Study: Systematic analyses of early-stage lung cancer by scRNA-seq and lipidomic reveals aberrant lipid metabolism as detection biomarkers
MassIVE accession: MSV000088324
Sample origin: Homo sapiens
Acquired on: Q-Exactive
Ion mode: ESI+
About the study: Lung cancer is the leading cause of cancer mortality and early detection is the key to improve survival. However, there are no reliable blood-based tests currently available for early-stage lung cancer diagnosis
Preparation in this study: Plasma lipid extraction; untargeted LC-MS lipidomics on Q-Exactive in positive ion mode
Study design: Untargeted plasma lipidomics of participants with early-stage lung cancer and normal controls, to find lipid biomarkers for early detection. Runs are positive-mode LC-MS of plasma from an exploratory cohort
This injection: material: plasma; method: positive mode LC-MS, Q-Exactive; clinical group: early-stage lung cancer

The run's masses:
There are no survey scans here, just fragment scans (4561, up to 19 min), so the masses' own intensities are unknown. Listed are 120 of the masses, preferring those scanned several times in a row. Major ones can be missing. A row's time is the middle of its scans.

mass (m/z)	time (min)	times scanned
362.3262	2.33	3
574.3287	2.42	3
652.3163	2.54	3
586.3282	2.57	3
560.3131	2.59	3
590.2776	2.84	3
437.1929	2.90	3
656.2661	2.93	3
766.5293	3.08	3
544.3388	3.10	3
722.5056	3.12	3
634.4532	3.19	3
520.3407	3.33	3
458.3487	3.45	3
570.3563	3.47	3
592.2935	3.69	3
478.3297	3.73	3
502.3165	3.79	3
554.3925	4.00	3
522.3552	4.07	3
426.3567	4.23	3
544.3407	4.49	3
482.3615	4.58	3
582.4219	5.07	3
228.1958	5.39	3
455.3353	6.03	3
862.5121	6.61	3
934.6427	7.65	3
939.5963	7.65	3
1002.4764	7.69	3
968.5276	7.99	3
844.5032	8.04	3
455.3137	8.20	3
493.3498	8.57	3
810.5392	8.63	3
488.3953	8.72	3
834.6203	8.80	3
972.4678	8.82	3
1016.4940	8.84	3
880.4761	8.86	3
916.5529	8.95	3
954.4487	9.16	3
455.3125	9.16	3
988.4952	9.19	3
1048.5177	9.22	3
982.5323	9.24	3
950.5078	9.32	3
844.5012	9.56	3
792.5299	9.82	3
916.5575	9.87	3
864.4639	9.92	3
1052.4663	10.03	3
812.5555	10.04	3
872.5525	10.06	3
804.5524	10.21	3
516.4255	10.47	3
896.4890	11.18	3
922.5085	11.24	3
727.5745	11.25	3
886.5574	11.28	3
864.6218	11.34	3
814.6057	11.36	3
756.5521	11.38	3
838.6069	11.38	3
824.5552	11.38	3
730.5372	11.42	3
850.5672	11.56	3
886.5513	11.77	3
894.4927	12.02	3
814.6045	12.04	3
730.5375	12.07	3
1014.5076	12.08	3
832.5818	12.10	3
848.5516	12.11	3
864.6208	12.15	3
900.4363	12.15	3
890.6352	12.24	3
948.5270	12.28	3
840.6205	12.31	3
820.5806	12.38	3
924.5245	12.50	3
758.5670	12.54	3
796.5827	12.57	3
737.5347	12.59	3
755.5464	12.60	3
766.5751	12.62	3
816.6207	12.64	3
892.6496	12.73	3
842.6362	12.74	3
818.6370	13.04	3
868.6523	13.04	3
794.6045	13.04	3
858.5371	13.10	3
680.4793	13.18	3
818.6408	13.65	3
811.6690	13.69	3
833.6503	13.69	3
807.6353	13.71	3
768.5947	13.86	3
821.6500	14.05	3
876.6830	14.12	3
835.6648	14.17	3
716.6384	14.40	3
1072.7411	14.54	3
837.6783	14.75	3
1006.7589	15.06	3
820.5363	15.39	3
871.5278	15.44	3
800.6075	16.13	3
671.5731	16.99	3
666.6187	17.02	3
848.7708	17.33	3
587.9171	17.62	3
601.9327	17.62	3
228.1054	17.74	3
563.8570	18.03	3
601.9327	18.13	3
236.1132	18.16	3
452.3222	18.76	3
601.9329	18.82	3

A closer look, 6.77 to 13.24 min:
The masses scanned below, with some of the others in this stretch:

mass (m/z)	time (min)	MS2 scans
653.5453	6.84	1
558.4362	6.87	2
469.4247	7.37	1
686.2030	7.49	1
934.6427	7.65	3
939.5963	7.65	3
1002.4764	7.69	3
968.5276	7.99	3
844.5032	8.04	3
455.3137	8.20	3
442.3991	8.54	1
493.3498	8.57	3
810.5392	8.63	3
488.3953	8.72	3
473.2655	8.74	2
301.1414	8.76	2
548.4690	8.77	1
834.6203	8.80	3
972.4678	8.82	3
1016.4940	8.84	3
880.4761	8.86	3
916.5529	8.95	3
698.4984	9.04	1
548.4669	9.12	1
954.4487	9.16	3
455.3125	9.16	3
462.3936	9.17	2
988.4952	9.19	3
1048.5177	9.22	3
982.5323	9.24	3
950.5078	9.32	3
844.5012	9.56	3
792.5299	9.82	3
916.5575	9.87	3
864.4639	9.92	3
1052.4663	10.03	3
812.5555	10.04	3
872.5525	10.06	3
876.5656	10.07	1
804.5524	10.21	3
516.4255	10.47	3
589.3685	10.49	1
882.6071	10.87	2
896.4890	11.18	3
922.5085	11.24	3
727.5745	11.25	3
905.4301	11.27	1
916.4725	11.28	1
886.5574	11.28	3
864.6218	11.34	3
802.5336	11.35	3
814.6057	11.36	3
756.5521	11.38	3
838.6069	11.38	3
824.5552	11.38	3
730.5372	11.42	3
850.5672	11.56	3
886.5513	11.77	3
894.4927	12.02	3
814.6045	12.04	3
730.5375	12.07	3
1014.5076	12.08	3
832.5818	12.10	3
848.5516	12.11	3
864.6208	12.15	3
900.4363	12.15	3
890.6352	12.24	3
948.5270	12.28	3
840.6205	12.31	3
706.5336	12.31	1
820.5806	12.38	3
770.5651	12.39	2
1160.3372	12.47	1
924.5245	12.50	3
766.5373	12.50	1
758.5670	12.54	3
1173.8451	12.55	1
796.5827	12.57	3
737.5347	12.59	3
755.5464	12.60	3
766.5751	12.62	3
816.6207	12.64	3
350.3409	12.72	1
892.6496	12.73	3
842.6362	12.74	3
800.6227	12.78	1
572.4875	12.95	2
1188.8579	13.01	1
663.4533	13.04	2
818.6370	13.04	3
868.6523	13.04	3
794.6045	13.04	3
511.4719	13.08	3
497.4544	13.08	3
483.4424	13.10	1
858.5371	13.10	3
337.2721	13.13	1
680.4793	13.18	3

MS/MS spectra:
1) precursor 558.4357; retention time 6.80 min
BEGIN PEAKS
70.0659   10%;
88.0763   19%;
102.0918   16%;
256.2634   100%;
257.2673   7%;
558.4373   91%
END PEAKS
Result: Ion formula C31H60NO7+; adduct and structure open. Likely class: Glycerolipids. A better scan would help confirm this.
Peak assignments: 256.2634: C16H34NO+; 558.4373: precursor

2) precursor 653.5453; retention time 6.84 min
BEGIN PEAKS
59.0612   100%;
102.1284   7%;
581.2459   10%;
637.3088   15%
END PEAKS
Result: Low-mass fragments fit 102.1284 C6H16N+, 59.0612 C2H7N2+.

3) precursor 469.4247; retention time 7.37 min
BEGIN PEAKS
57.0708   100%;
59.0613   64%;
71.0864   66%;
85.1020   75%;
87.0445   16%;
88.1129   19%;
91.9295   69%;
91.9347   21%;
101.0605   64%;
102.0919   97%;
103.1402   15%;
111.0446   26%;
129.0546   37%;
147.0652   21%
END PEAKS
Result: Low-mass fragments fit 88.1129 C5H14N+, 87.0445 C4H7O2+, 85.1020 C6H13+, 71.0864 C5H11+, 59.0613 C2H7N2+, 57.0708 C4H9+.

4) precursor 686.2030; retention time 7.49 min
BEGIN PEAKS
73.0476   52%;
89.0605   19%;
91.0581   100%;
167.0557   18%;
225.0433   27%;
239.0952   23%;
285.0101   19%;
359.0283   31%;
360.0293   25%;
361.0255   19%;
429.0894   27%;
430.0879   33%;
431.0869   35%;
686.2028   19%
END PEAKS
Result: Likely siloxane background ion.

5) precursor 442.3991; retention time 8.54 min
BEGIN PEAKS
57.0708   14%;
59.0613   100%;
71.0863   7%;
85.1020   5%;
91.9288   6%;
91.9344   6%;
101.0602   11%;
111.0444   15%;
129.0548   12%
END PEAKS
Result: Best ion formula, uncertain: C27H53O4+. What was isolated is the M+1 isotope of that ion.

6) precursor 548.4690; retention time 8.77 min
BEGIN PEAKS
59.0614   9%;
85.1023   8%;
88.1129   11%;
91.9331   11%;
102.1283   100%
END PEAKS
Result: Low-mass fragments fit 102.1283 C6H16N+, 88.1129 C5H14N+, 85.1023 C6H13+, 59.0614 C2H7N2+.

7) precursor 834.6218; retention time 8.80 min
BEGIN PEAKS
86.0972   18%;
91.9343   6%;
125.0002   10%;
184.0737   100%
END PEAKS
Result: Tentatively the lipid PC 37:1;O2 (C45H88NO10P, [M+H]+).
Peak assignments: 86.0972: C5H12N+; 125.0002: C2H6O4P+; 184.0737: C5H15NO4P+

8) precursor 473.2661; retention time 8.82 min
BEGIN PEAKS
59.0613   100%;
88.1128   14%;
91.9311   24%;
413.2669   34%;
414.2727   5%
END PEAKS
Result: Low-mass fragments fit 88.1128 C5H14N+, 59.0613 C2H7N2+.

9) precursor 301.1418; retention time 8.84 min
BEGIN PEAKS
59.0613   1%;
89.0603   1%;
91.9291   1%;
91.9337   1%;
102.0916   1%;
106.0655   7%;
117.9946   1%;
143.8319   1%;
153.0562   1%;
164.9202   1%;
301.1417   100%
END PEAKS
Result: Low-mass fragments fit 106.0655 C7H8N+, 89.0603 C4H9O2+, 59.0613 C2H7N2+.

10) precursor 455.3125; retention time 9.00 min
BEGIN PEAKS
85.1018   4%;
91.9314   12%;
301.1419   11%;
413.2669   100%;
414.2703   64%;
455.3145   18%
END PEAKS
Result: Best ion formula, uncertain: C27H44NaO4+.
Peak assignments: 85.1018: C6H13+; 301.1419: C16H22NaO4+ loss of C11H22; 413.2669: C24H38NaO4+ loss of C3H6; 455.3145: precursor
Chance of each structure for C27H44O4 [M+Na]+: 1-O-hexadecyl 2-O-propan-2-yl benzene-1,2-dicarboxylate, CCCCCCCCCCCCCCCCOC(=O)c1ccccc1C(=O)OC(C)C (0.29); none of these (0.71)

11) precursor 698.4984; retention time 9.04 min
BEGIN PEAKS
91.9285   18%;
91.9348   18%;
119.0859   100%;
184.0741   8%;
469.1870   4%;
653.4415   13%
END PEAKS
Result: Formula candidates: C42H68NO7+, score 0.17. Precursor loses C2H7N to 653.4415. Low-mass fragments fit 119.0859 C9H11+.

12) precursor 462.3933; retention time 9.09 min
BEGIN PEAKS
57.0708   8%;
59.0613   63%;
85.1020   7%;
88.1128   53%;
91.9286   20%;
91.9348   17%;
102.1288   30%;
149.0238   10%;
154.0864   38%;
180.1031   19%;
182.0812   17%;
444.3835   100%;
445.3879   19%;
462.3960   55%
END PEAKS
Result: Best ion formula, uncertain: C29H52NO3+. A better scan would help confirm this.
Peak assignments: 57.0708: C4H9+; 85.1020: C6H13+; 88.1128: C5H14N+; 102.1288: C6H16N+; 149.0238: C8H5O3+; 154.0864: C8H12NO2+; 180.1031: C10H14NO2+; 182.0812: C9H12NO3+; 444.3835: C29H50NO2+ loss of H2O; 462.3960: precursor

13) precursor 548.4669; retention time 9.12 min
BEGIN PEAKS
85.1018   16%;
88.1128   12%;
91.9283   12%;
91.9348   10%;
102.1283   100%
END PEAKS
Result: Formula candidates: C34H62NO4+, score 0.64. Low-mass fragments fit 102.1283 C6H16N+, 88.1128 C5H14N+, 85.1018 C6H13+.

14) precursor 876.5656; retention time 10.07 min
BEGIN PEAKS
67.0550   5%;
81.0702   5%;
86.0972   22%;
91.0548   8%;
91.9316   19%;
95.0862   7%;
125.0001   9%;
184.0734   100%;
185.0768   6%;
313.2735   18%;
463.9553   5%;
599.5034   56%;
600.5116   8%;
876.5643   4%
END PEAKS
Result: Low-mass fragments fit 95.0862 C7H11+, 91.0548 C7H7+, 86.0972 C5H12N+, 81.0702 C6H9+, 67.0550 C5H7+.

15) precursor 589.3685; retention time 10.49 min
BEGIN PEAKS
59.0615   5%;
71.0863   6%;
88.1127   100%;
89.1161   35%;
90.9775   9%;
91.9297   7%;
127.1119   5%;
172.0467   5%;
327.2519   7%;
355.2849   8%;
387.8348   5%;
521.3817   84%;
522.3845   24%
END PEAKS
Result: Low-mass fragments fit 88.1127 C5H14N+, 71.0863 C5H11+.

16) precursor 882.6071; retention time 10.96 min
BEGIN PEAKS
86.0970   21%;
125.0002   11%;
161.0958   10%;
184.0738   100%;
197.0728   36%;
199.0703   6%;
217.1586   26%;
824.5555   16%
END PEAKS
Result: C52H85NO8P+; most likely C52H84NO8P as [M+H]+. No structure assigned. Likely class: Glycerophospholipids. A better scan would help confirm this.
Peak assignments: 86.0970: C5H12N+; 125.0002: C2H6O4P+; 161.0958: C11H13O+; 184.0738: C5H15NO4P+; 217.1586: C15H21O+; 824.5555: C49H79NO7P+ loss of C3H6O

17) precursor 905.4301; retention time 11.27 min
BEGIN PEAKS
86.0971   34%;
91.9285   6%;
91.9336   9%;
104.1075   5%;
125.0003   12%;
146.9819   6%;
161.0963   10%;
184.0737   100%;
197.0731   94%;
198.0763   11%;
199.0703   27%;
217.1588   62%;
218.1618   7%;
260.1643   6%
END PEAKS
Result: Low-mass fragments fit 104.1075 C5H14NO+, 86.0971 C5H12N+.

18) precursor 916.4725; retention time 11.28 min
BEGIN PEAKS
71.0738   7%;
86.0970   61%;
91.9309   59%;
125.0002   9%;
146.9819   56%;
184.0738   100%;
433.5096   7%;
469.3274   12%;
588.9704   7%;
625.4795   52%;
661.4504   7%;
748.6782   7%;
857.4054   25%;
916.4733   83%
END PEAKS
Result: Precursor loses C3H9N to 857.4054. Low-mass fragments fit 86.0970 C5H12N+.

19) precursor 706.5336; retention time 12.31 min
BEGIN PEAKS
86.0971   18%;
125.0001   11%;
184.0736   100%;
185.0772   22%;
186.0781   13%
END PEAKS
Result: Lipid PC 30:0 (C38H76NO8P, [M+H]+), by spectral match. Class: phosphatidylcholine.
Peak assignments: 86.0971: C5H12N+; 125.0001: C2H6O4P+; 184.0736: C5H15NO4P+

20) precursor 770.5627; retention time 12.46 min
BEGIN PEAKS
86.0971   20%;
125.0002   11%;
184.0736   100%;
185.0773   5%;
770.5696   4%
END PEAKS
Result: C43H81NO8P+; most likely C43H80NO8P as [M+H]+. No structure assigned. Likely class: Glycerophospholipids.
Peak assignments: 86.0971: C5H12N+; 125.0002: C2H6O4P+; 184.0736: C5H15NO4P+; 770.5696: precursor

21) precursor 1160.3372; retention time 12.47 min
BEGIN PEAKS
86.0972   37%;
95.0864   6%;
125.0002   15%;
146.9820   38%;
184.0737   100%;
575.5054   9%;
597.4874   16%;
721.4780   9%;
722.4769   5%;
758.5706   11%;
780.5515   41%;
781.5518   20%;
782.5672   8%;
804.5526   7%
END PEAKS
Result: Low-mass fragments fit 95.0864 C7H11+, 86.0972 C5H12N+.

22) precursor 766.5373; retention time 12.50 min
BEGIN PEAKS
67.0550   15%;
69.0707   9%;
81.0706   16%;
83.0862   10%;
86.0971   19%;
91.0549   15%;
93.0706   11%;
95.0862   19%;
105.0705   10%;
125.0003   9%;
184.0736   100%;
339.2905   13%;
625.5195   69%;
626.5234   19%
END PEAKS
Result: Ion formula C41H78NNaO8P+; adduct and structure open. Likely class: Glycerophospholipids. Another ion of the same compound would help confirm this.
Peak assignments: 67.0550: C5H7+; 69.0707: C5H9+; 81.0706: C6H9+; 83.0862: C6H11+; 86.0971: C5H12N+; 91.0549: C7H7+; 93.0706: C7H9+; 95.0862: C7H11+; 105.0705: C8H9+

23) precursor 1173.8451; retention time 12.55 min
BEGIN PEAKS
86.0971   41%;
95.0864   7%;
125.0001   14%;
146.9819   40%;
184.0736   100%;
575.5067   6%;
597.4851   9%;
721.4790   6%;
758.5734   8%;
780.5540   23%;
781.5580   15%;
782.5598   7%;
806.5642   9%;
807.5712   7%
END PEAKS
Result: Low-mass fragments fit 95.0864 C7H11+, 86.0971 C5H12N+.

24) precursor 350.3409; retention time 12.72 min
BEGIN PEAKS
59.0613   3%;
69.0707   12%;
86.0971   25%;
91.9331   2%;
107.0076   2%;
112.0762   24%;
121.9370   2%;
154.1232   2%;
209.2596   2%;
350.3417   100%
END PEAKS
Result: C23H44NO+; most likely C23H43NO as [M+H]+. No structure assigned. Likely class: Piperidines.
Peak assignments: 69.0707: C5H9+; 86.0971: C5H12N+; 112.0762: C6H10NO+; 154.1232: C9H16NO+ loss of C14H28; 350.3417: precursor

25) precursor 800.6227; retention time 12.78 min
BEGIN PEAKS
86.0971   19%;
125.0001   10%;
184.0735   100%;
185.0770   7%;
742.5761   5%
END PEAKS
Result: C45H87NO8P+; most likely C45H86NO8P as [M+H]+. No structure assigned. Likely class: Glycerophospholipids.
Peak assignments: 86.0971: C5H12N+; 125.0001: C2H6O4P+; 184.0735: C5H15NO4P+; 742.5761: C42H81NO7P+ loss of C3H6O

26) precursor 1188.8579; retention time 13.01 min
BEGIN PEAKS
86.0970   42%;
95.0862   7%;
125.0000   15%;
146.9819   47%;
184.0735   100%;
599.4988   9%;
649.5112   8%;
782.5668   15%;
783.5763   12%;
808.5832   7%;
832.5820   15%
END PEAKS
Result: Low-mass fragments fit 95.0862 C7H11+, 86.0970 C5H12N+.

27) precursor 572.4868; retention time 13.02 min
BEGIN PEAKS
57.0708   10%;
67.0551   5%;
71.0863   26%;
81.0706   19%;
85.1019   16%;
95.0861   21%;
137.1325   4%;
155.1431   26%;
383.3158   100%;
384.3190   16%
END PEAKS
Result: [M+NH4]+ of TG 30:0, C33H62O6 (rule-based lipid annotation). Only the total of carbons and double bonds is known.
Peak assignments: 57.0708: C4H9+; 67.0551: C5H7+; 71.0863: C5H11+; 81.0706: C6H9+; 85.1019: C6H13+; 95.0861: C7H11+; 137.1325: C10H17+; 155.1431: C10H19O+; 383.3158: C23H43O4+ loss of C10H23NO2

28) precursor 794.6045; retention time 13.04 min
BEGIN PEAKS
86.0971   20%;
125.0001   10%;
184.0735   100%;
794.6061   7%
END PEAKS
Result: ether phosphatidylcholine; PC O-38:5; C46H84NO7P; [M+H]+. Only the total of carbons and double bonds is known.
Peak assignments: 86.0971: C5H12N+; 125.0001: C2H6O4P+; 184.0735: C5H15NO4P+; 794.6061: precursor

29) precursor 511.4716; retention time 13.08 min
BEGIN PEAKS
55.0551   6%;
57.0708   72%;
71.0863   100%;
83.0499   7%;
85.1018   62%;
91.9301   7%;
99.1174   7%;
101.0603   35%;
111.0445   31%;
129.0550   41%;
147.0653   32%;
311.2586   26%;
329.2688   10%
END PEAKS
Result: Ion formula C32H63O4+; adduct and structure open. Likely class: Fatty Acyls.
Peak assignments: 55.0551: C4H7+; 57.0708: C4H9+; 71.0863: C5H11+; 83.0499: C5H7O+; 85.1018: C6H13+; 99.1174: C7H15+; 101.0603: C5H9O2+; 111.0445: C6H7O2+; 129.0550: C6H9O3+; 147.0653: C6H11O4+; 311.2586: C19H35O3+; 329.2688: C19H37O4+ loss of C13H26

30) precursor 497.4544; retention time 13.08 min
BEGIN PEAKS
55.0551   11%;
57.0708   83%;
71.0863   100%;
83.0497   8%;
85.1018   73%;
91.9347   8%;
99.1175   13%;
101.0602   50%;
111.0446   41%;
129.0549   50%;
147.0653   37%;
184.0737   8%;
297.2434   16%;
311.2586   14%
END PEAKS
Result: Ion formula C31H61O4+; adduct and structure open. Likely class: Fatty Acyls.
Peak assignments: 55.0551: C4H7+; 57.0708: C4H9+; 71.0863: C5H11+; 83.0497: C5H7O+; 85.1018: C6H13+; 99.1175: C7H15+; 101.0602: C5H9O2+; 111.0446: C6H7O2+; 129.0549: C6H9O3+; 147.0653: C6H11O4+; 297.2434: C18H33O3+; 311.2586: C19H35O3+ loss of C12H26O

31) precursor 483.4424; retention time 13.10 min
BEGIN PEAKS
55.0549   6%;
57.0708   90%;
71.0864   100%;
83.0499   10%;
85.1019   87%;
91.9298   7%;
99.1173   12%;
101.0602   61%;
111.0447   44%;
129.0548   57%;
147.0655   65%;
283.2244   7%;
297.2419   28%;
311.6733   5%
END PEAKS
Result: C30H59O4+; most likely C30H58O4 as [M+H]+. No structure assigned. Likely class: Fatty Acyls.
Peak assignments: 55.0549: C4H7+; 57.0708: C4H9+; 71.0864: C5H11+; 83.0499: C5H7O+; 85.1019: C6H13+; 99.1173: C7H15+; 101.0602: C5H9O2+; 111.0447: C6H7O2+; 129.0548: C6H9O3+; 147.0655: C6H11O4+; 297.2419: C18H33O3+ loss of C12H26O
Chance of each structure for C30H58O4 [M+H]+: bis(10-methylundecyl) hexanedioate, CC(C)CCCCCCCCCOC(=O)CCCCC(=O)OCCCCCCCCCC(C)C (0.24); didodecyl hexanedioate, CCCCCCCCCCCCOC(=O)CCCCC(=O)OCCCCCCCCCCCC (0.09); bis(2-ethyldecyl) hexanedioate, CCCCCCCCC(CC)COC(=O)CCCCC(=O)OCC(CC)CCCCCCCC (0.05); bis(2-butyloctyl) hexanedioate, CCCCCCC(CCCC)COC(=O)CCCCC(=O)OCC(CCCC)CCCCCC (0.04); none of these (0.58)

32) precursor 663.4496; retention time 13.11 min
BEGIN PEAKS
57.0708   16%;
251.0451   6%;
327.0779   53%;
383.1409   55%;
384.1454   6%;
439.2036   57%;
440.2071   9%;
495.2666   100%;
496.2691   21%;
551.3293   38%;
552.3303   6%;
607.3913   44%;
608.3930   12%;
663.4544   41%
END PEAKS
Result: C42H63O4P, seen as [M+H]+. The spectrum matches Tris(2,4-di-tert-butylphenyl)phosphate, CC(C)(C)c1ccc(OP(=O)(Oc2ccc(C(C)(C)C)cc2C(C)(C)C)Oc2ccc(C(C)(C)C)cc2C(C)(C)C)c(C(C)(C)C)c1 (MSI level 2). (Organic phosphoric acids and derivatives).
Peak assignments: 327.0779: C18H16O4P+; 383.1409: C22H24O4P+; 439.2036: C26H32O4P+; 495.2666: C30H40O4P+ loss of C12H24; 551.3293: C34H48O4P+ loss of C8H16; 607.3913: C38H56O4P+ loss of C4H8; 663.4544: precursor

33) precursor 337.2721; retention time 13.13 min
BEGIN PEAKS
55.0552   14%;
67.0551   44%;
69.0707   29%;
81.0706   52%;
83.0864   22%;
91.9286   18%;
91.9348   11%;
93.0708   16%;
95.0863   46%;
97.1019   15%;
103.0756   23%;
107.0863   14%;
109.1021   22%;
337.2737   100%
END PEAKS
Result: Ion formula C21H37O3+; adduct and structure open. Possibly formed in the source.
Peak assignments: 55.0552: C4H7+; 67.0551: C5H7+; 69.0707: C5H9+; 81.0706: C6H9+; 83.0864: C6H11+; 93.0708: C7H9+; 95.0863: C7H11+; 97.1019: C7H13+; 103.0756: C5H11O2+; 107.0863: C8H11+; 109.1021: C8H13+; 337.2737: precursor

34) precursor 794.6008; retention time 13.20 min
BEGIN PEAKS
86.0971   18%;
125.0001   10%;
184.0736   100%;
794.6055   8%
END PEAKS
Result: C46H85NO7P+; most likely C46H84NO7P as [M+H]+. No structure assigned. Likely class: Glycerophospholipids.
Peak assignments: 86.0971: C5H12N+; 125.0001: C2H6O4P+; 184.0736: C5H15NO4P+; 794.6055: precursor

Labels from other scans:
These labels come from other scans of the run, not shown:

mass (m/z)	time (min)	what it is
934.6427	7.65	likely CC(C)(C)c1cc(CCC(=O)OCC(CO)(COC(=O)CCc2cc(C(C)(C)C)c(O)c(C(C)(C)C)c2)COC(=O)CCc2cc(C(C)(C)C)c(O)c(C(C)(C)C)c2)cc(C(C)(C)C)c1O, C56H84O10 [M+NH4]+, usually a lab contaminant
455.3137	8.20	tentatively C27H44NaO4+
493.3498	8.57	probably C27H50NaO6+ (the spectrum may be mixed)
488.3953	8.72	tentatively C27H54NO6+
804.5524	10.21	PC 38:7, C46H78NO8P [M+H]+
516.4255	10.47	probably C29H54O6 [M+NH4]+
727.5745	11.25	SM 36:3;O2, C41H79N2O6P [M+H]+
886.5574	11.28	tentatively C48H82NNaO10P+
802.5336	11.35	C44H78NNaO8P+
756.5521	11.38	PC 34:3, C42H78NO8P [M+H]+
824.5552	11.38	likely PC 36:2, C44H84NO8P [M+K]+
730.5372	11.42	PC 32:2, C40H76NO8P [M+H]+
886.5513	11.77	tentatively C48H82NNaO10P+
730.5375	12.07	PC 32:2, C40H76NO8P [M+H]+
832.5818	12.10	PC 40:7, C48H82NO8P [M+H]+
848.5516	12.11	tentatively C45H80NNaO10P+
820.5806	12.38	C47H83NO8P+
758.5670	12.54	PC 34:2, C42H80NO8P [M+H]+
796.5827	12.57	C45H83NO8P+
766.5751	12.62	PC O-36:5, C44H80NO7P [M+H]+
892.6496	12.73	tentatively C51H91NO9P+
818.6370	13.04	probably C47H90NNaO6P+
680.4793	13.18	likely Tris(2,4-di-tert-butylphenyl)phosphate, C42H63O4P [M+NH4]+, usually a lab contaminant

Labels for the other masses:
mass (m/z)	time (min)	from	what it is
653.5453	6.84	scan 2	unknown
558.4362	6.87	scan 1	probably C31H60NO7+
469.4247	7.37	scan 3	unknown
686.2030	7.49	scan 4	probably a siloxane background ion
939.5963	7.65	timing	probably [M+Na]+ of the molecule that gives 934.6427 (C56H84O10), usually a lab contaminant
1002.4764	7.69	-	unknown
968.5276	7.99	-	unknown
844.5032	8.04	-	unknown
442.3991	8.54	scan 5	perhaps an isotope peak of C27H53O4+
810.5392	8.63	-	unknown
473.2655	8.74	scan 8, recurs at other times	unknown (perhaps background, or a peak's tail)
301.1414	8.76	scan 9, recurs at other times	unknown (perhaps background, or a peak's tail)
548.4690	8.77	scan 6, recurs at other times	unknown (perhaps background, or a peak's tail)
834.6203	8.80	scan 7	tentatively PC 37:1;O2, C45H88NO10P [M+H]+
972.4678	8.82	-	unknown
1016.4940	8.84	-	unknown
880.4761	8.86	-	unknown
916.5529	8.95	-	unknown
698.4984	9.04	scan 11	unknown
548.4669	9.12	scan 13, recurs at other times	unknown (perhaps background, or a peak's tail)
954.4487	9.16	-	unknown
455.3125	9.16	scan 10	tentatively C27H44NaO4+
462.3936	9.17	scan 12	tentatively C29H52NO3+
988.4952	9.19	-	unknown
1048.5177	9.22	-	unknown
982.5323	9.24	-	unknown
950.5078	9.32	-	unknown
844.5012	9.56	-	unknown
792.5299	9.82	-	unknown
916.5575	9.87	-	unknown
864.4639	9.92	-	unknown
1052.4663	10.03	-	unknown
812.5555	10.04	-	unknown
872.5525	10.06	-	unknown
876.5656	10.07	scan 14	unknown
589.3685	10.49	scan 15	unknown
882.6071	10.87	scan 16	probably C52H84NO8P [M+H]+
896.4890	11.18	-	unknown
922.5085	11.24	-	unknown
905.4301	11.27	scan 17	unknown
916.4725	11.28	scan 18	unknown
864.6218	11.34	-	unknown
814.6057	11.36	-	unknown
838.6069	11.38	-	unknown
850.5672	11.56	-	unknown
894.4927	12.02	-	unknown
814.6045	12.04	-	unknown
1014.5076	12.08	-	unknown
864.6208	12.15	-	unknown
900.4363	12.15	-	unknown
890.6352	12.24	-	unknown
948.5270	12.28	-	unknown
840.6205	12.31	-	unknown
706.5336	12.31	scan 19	putatively PC 30:0, C38H76NO8P [M+H]+
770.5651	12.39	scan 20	probably C43H80NO8P [M+H]+
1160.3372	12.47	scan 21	unknown
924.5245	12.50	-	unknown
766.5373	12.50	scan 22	probably C41H78NNaO8P+
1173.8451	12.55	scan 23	unknown
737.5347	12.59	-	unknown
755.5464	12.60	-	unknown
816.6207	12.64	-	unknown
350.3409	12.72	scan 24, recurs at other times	probably C23H43NO [M+H]+ (perhaps background, or a peak's tail)
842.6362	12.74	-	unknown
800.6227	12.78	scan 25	probably C45H86NO8P [M+H]+
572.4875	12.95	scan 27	TG 30:0, C33H62O6 [M+NH4]+
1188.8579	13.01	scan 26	unknown
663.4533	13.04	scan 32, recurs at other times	putatively Tris(2,4-di-tert-butylphenyl)phosphate, C42H63O4P [M+H]+, usually a lab contaminant (perhaps background, or a peak's tail)
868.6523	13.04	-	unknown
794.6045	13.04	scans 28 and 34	PC O-38:5, C46H84NO7P [M+H]+
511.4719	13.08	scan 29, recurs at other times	C32H63O4+ (perhaps background, or a peak's tail)
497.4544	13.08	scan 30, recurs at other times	C31H61O4+ (perhaps background, or a peak's tail)
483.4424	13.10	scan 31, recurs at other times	probably C30H58O4 [M+H]+ (perhaps background, or a peak's tail)
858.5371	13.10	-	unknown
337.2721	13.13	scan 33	C21H37O3+

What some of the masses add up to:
- At 7.65 min, 2 masses probably come from one molecule, likely CC(C)(C)c1cc(CCC(=O)OCC(CO)(COC(=O)CCc2cc(C(C)(C)C)c(O)c(C(C)(C)C)c2)COC(=O)CCc2cc(C(C)(C)C)c(O)c(C(C)(C)C)c2)cc(C(C)(C)C)c1O (C56H84O10), usually a lab contaminant: 934.6427 [M+NH4]+ and 939.5963 [M+Na]+.